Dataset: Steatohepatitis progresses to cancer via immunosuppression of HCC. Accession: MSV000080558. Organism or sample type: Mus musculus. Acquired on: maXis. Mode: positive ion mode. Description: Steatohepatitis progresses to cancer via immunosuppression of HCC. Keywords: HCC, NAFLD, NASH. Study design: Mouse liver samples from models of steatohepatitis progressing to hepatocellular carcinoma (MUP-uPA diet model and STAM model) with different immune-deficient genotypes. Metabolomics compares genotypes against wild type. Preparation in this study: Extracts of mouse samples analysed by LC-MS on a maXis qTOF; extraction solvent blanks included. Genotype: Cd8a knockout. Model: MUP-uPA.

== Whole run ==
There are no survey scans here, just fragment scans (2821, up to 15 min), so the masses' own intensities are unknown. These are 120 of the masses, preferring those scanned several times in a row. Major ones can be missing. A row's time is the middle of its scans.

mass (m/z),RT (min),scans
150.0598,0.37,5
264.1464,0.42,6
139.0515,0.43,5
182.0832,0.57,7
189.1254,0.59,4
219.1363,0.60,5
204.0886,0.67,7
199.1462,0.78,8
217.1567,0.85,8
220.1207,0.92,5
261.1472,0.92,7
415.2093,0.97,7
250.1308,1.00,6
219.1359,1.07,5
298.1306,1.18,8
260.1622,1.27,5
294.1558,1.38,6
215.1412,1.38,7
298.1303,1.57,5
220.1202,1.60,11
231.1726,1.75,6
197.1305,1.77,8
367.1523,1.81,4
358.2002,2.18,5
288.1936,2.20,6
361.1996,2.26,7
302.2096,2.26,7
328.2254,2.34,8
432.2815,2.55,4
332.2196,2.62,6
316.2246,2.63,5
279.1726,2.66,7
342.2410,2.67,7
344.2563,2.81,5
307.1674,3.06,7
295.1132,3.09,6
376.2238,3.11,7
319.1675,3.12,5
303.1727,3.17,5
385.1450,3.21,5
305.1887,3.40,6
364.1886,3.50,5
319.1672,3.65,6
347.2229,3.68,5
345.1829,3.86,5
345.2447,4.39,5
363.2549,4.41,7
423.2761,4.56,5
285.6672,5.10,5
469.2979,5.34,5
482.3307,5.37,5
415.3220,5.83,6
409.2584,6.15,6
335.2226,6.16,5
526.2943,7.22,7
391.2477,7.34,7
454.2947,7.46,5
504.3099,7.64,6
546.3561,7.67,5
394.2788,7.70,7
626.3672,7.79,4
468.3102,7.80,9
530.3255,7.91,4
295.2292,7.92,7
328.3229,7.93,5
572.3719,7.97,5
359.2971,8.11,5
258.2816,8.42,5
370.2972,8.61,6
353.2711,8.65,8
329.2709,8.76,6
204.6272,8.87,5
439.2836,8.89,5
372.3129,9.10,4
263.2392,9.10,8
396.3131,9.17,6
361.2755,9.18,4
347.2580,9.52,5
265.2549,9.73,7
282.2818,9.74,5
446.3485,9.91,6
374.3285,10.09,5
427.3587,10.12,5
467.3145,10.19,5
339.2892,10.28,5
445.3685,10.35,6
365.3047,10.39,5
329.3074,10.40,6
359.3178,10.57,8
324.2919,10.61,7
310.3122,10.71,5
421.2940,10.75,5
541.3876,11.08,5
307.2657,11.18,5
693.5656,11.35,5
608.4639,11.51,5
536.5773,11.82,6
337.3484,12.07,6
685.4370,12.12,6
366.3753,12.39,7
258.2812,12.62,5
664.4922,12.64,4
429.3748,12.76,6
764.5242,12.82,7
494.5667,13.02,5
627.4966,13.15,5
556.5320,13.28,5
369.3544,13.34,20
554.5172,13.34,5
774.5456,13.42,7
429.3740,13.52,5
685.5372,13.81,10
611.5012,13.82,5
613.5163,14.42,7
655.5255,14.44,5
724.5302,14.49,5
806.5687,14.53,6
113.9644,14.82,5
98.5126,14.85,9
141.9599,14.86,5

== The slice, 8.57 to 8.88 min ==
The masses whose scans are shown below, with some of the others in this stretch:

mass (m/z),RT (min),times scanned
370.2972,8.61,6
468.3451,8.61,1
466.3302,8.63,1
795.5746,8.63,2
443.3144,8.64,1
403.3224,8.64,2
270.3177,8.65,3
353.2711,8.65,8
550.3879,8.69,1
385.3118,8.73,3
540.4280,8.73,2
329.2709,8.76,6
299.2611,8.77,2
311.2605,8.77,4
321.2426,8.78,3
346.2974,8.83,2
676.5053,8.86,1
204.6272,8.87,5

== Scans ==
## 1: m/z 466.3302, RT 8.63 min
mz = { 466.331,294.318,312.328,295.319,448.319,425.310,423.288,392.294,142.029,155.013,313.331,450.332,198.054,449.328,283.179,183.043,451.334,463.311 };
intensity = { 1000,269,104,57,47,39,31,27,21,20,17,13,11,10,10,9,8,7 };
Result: Ion C23H49NO6P+, likely [M+H]+ of C23H48NO6P; structure open. Confidence 0.95. Likely class: Glycerophospholipids.
Annotated peaks: 466.331 = precursor | 448.319 = C23H47NO5P+ (loss of H2O) | 425.310 = C21H46O6P+ (loss of C2H3N) | 423.288 = C21H44O6P+ (loss of C2H5N) | 392.294 = C20H43NO4P+ (loss of C3H6O2) | 312.328 = C20H42NO+ | 294.318 = C20H40N+ | 198.054 = C5H13NO5P+
Ranked candidates for C23H48NO6P [M+H]+: CCCCCCCCC=CCCCCCCCCNCCOP(=O)(O)OCC(O)CO (in silico) 0.09 | not listed 0.91

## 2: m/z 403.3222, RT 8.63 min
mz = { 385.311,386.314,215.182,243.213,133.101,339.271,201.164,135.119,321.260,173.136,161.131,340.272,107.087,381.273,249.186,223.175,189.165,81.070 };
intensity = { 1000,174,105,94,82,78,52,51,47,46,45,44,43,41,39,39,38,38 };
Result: The ion is C26H43O3+. Confidence 1.00.
Annotated peaks: 385.311 = C26H41O2+ (loss of H2O) | 339.271 = C24H35O+ | 321.260 = C24H33+ | 243.213 = C18H27+ | 215.182 = C16H23+ | 201.164 = C15H21+ | 135.119 = C10H15+ | 133.101 = C10H13+ | 107.087 = C8H11+

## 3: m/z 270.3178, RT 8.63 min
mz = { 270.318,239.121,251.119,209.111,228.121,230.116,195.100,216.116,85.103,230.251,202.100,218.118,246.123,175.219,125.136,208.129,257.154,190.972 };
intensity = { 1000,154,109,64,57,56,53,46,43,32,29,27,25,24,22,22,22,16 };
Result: Best ion formula, uncertain: C18H40N+. This scan alone may not settle the call.

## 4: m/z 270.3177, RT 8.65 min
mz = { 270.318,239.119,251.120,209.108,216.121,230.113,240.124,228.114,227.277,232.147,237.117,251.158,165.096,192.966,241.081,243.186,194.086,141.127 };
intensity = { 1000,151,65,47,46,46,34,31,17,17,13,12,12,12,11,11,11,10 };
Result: Best ion formula, uncertain: C18H40N+. This scan alone may not settle the call.

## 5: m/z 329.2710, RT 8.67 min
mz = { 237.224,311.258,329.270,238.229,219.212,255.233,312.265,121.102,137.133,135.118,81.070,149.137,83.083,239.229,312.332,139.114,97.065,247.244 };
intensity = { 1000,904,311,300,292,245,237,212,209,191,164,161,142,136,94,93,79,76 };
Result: Likely the lipid MG 16:1 (C19H36O4, [M+H]+). Confidence 0.76.
Annotated peaks: 329.270 = precursor | 311.258 = C19H35O3+ (loss of H2O) | 255.233 = C16H31O2+ (loss of C3H6O2) | 247.244 = C18H31+ | 237.224 = C16H29O+ (loss of C3H8O3) | 219.212 = C16H27+ | 139.114 = C9H15O+ | 137.133 = C10H17+ | 135.118 = C10H15+ | 121.102 = C9H13+ | 97.065 = C6H9O+ | 81.070 = C6H9+

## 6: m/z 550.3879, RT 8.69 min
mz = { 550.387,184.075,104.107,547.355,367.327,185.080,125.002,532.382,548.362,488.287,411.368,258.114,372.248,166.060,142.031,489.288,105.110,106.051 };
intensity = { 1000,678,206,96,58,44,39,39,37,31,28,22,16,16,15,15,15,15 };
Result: LPC 20:1, C28H56NO7P, [M+H]+; lysophosphatidylcholine by its class-specific fragments. The chain is known only by its carbons and double bonds.
Annotated peaks: 550.387 = precursor | 532.382 = C28H55NO6P+ (loss of H2O) | 125.002 = C2H6O4P+ | 104.107 = C5H14NO+

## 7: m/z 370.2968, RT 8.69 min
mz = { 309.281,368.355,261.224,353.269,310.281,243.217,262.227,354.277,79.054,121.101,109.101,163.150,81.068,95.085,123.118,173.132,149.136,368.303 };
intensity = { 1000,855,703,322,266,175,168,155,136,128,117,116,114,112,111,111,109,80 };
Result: Ion C21H40NO4+, likely [M+NH4]+ of C21H36O4; structure open. Confidence 0.97.
Annotated peaks: 353.269 = C21H37O4+ (loss of NH3) | 309.281 = C20H37O2+ (loss of CH3NO2) | 261.224 = C18H29O+ | 173.132 = C13H17+ | 163.150 = C12H19+ | 123.118 = C9H15+ | 121.101 = C9H13+ | 109.101 = C8H13+ | 95.085 = C7H11+ | 79.054 = C6H7+

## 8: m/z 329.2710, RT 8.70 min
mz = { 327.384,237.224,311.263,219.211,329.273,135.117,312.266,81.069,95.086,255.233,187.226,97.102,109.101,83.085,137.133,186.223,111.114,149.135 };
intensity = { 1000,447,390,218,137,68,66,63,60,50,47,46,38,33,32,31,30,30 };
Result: The ion is C19H37O4+. Confidence 1.00.
Annotated peaks: 329.273 = precursor | 311.263 = C19H35O3+ (loss of H2O) | 255.233 = C16H31O2+ (loss of C3H6O2) | 237.224 = C16H29O+ (loss of C3H8O3) | 219.211 = C16H27+ | 135.117 = C10H15+ | 97.102 = C7H13+ | 95.086 = C7H11+ | 81.069 = C6H9+

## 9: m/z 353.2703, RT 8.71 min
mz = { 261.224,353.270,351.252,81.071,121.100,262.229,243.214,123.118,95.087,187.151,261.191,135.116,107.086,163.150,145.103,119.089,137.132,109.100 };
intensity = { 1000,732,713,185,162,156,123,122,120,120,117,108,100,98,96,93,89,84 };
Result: Appears at about the same time as scan 7, and the two masses fit one molecule, C21H36O4, as [M+NH4]+ there and [M+H]+ here. Tentatively the lipid MG 18:3 (C21H36O4, [M+H]+). Confidence 0.53.
Annotated peaks: 353.270 = precursor | 261.224 = C18H29O+ (loss of C3H8O3) | 243.214 = C18H27+ | 187.151 = C14H19+ | 163.150 = C12H19+ | 145.103 = C11H13+ | 137.132 = C10H17+ | 123.118 = C9H15+ | 109.100 = C8H13+ | 107.086 = C8H11+ | 95.087 = C7H11+ | 81.071 = C6H9+

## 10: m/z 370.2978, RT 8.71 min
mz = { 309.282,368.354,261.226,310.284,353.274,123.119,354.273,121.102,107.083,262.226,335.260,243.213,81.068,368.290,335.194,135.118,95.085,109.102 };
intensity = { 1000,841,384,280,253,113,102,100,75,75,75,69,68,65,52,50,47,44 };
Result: Elutes with scan 9, and together they fit one molecule, C21H36O4, as [M+H]+ there and [M+NH4]+ here. Likely the lipid MG 18:3 (C21H36O4, [M+NH4]+). Confidence 0.77.
Annotated peaks: 353.274 = C21H37O4+ (loss of NH3) | 335.260 = C21H35O3+ (loss of H2O + NH3) | 309.282 = C20H37O2+ (loss of CH3NO2) | 261.226 = C18H29O+ | 243.213 = C18H27+ | 135.118 = C10H15+ | 123.119 = C9H15+ | 121.102 = C9H13+ | 109.102 = C8H13+ | 95.085 = C7H11+

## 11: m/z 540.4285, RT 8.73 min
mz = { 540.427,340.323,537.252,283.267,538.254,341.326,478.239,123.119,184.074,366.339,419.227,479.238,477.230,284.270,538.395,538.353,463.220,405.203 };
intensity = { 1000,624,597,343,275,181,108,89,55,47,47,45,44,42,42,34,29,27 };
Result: Best ion formula, uncertain: C31H58NO6+.

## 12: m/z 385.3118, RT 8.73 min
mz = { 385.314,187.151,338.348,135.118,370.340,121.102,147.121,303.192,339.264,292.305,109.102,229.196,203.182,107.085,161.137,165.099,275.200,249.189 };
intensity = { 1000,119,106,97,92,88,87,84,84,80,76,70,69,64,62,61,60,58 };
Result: Best ion formula, uncertain: C26H41O2+.

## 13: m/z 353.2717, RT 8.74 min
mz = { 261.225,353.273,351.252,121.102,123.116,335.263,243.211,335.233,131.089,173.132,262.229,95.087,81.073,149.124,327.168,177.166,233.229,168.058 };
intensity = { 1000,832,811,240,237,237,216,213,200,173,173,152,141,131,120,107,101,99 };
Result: Elutes with scan 10, and together they fit one molecule, C21H36O4, as [M+NH4]+ there and [M+H]+ here. That would make the ion C21H37O4+.
Annotated peaks: 353.273 = precursor | 335.263 = C21H35O3+ (loss of H2O) | 261.225 = C18H29O+ (loss of C3H8O3) | 243.211 = C18H27+ | 233.229 = C17H29+ | 177.166 = C13H21+ | 173.132 = C13H17+ | 123.116 = C9H15+ | 121.102 = C9H13+ | 95.087 = C7H11+

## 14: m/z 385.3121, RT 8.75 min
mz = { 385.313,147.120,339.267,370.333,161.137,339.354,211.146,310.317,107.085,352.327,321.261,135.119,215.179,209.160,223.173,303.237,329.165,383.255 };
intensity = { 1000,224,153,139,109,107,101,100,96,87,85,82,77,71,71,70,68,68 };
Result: Best ion formula, uncertain: C26H41O2+. This scan alone may not settle the call.

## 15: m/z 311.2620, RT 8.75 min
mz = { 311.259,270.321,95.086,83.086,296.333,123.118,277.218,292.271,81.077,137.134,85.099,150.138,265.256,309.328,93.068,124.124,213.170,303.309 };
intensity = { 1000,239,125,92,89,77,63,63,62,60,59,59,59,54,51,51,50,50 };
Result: Best ion formula, uncertain: C19H35O3+. This scan alone may not settle the call.

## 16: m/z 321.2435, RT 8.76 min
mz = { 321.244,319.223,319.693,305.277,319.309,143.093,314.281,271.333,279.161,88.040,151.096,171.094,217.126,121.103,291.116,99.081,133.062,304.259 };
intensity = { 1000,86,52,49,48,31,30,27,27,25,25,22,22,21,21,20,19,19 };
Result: Best ion formula, uncertain: C20H33O3+. This scan alone may not settle the call.

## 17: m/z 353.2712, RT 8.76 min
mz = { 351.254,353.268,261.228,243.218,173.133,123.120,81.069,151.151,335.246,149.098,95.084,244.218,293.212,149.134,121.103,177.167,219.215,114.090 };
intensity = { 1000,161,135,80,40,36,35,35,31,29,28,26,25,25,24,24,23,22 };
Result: Comes out with scan 10, and together they fit one molecule, C21H36O4, as [M+NH4]+ there and [M+H]+ here. That would make the ion C21H37O4+.

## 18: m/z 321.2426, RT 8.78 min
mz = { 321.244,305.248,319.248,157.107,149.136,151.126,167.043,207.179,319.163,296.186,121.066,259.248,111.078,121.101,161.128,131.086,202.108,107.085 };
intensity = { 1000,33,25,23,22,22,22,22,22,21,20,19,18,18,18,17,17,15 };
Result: Best ion formula, uncertain: C20H33O3+. This scan alone may not settle the call.

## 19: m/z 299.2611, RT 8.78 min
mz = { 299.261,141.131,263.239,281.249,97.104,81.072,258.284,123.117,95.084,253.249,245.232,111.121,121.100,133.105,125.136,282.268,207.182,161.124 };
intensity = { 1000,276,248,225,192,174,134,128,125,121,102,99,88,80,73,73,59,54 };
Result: Best ion formula, uncertain: C18H35O3+. Possibly formed in the source.

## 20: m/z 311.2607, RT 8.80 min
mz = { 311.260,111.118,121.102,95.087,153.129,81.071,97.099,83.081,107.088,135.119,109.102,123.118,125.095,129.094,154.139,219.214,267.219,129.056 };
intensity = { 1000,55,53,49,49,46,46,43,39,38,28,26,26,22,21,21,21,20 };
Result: Best ion formula, uncertain: C19H35O3+. Confidence 0.83.
Annotated peaks: 311.260 = precursor | 219.214 = C16H27+ (loss of C3H8O3) | 153.129 = C10H17O+ | 135.119 = C10H15+ | 129.056 = C6H9O3+ | 123.118 = C9H15+ | 121.102 = C9H13+ | 111.118 = C8H15+ | 109.102 = C8H13+ | 107.088 = C8H11+ | 95.087 = C7H11+ | 81.071 = C6H9+

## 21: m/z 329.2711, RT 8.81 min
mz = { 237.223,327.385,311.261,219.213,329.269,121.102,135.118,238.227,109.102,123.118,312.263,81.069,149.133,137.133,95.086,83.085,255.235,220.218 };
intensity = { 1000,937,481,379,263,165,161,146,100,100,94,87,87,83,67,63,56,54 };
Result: Likely the lipid MG 16:1 (C19H36O4, [M+H]+). Confidence 0.77.
Annotated peaks: 329.269 = precursor | 311.261 = C19H35O3+ (loss of H2O) | 255.235 = C16H31O2+ (loss of C3H6O2) | 237.223 = C16H29O+ (loss of C3H8O3) | 219.213 = C16H27+ | 149.133 = C11H17+ | 137.133 = C10H17+ | 135.118 = C10H15+ | 123.118 = C9H15+ | 121.102 = C9H13+ | 109.102 = C8H13+ | 95.086 = C7H11+ | 83.085 = C6H11+ | 81.069 = C6H9+

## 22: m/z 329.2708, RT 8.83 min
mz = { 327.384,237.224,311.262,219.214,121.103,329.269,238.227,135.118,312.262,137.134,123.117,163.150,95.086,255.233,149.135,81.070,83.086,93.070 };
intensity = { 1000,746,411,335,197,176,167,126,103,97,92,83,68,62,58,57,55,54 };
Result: The ion is C19H37O4+. Confidence 1.00.
Annotated peaks: 329.269 = precursor | 311.262 = C19H35O3+ (loss of H2O) | 255.233 = C16H31O2+ (loss of C3H6O2) | 237.224 = C16H29O+ (loss of C3H8O3) | 219.214 = C16H27+ | 163.150 = C12H19+ | 149.135 = C11H17+ | 137.134 = C10H17+ | 135.118 = C10H15+ | 123.117 = C9H15+ | 121.103 = C9H13+ | 95.086 = C7H11+ | 93.070 = C7H9+ | 83.086 = C6H11+ | 81.070 = C6H9+

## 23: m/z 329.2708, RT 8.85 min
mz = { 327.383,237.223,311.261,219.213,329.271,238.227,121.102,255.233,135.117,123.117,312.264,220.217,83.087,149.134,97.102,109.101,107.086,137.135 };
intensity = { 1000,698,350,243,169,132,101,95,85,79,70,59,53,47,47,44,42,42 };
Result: The ion is C19H37O4+. Confidence 1.00.
Annotated peaks: 329.271 = precursor | 311.261 = C19H35O3+ (loss of H2O) | 255.233 = C16H31O2+ (loss of C3H6O2) | 237.223 = C16H29O+ (loss of C3H8O3) | 219.213 = C16H27+ | 149.134 = C11H17+ | 137.135 = C10H17+ | 135.117 = C10H15+ | 123.117 = C9H15+ | 121.102 = C9H13+ | 109.101 = C8H13+ | 107.086 = C8H11+ | 97.102 = C7H13+ | 83.087 = C6H11+

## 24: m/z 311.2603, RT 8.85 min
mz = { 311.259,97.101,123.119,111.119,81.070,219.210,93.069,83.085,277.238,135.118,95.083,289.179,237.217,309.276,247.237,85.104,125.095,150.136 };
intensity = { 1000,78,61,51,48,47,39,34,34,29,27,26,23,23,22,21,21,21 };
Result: The ion is C19H35O3+.

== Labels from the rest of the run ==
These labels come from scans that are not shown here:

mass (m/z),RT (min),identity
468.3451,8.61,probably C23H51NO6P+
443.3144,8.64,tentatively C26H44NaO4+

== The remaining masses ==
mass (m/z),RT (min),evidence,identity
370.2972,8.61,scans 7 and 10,"likely MG 18:3, C21H36O4 [M+NH4]+"
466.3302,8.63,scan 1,probably C23H48NO6P [M+H]+
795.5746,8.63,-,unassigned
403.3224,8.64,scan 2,C26H43O3+
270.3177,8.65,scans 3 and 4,tentatively C18H40N+
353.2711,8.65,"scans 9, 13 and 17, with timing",probably [M+H]+ of the molecule that gives 370.2972 (likely MG 18:3)
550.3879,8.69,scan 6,"LPC 20:1, C28H56NO7P [M+H]+"
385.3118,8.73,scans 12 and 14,tentatively C26H41O2+
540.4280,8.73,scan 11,tentatively C31H58NO6+
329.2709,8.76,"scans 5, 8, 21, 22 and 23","likely MG 16:1, C19H36O4 [M+H]+"
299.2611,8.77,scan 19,tentatively C18H35O3+
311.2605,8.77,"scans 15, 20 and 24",tentatively C19H35O3+
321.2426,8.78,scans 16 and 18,tentatively C20H33O3+
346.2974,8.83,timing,probably [M+NH4]+ of the molecule that gives 329.2709 (likely MG 16:1)
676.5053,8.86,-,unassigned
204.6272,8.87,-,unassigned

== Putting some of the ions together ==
- At 8.61 min, 2 masses probably come from one molecule, likely MG 18:3 (C21H36O4): 370.2972 [M+NH4]+ and 353.2711 [M+H]+.
- At 8.76 min, 2 masses probably come from one molecule, likely MG 16:1 (C19H36O4): 329.2709 [M+H]+ and 346.2974 [M+NH4]+.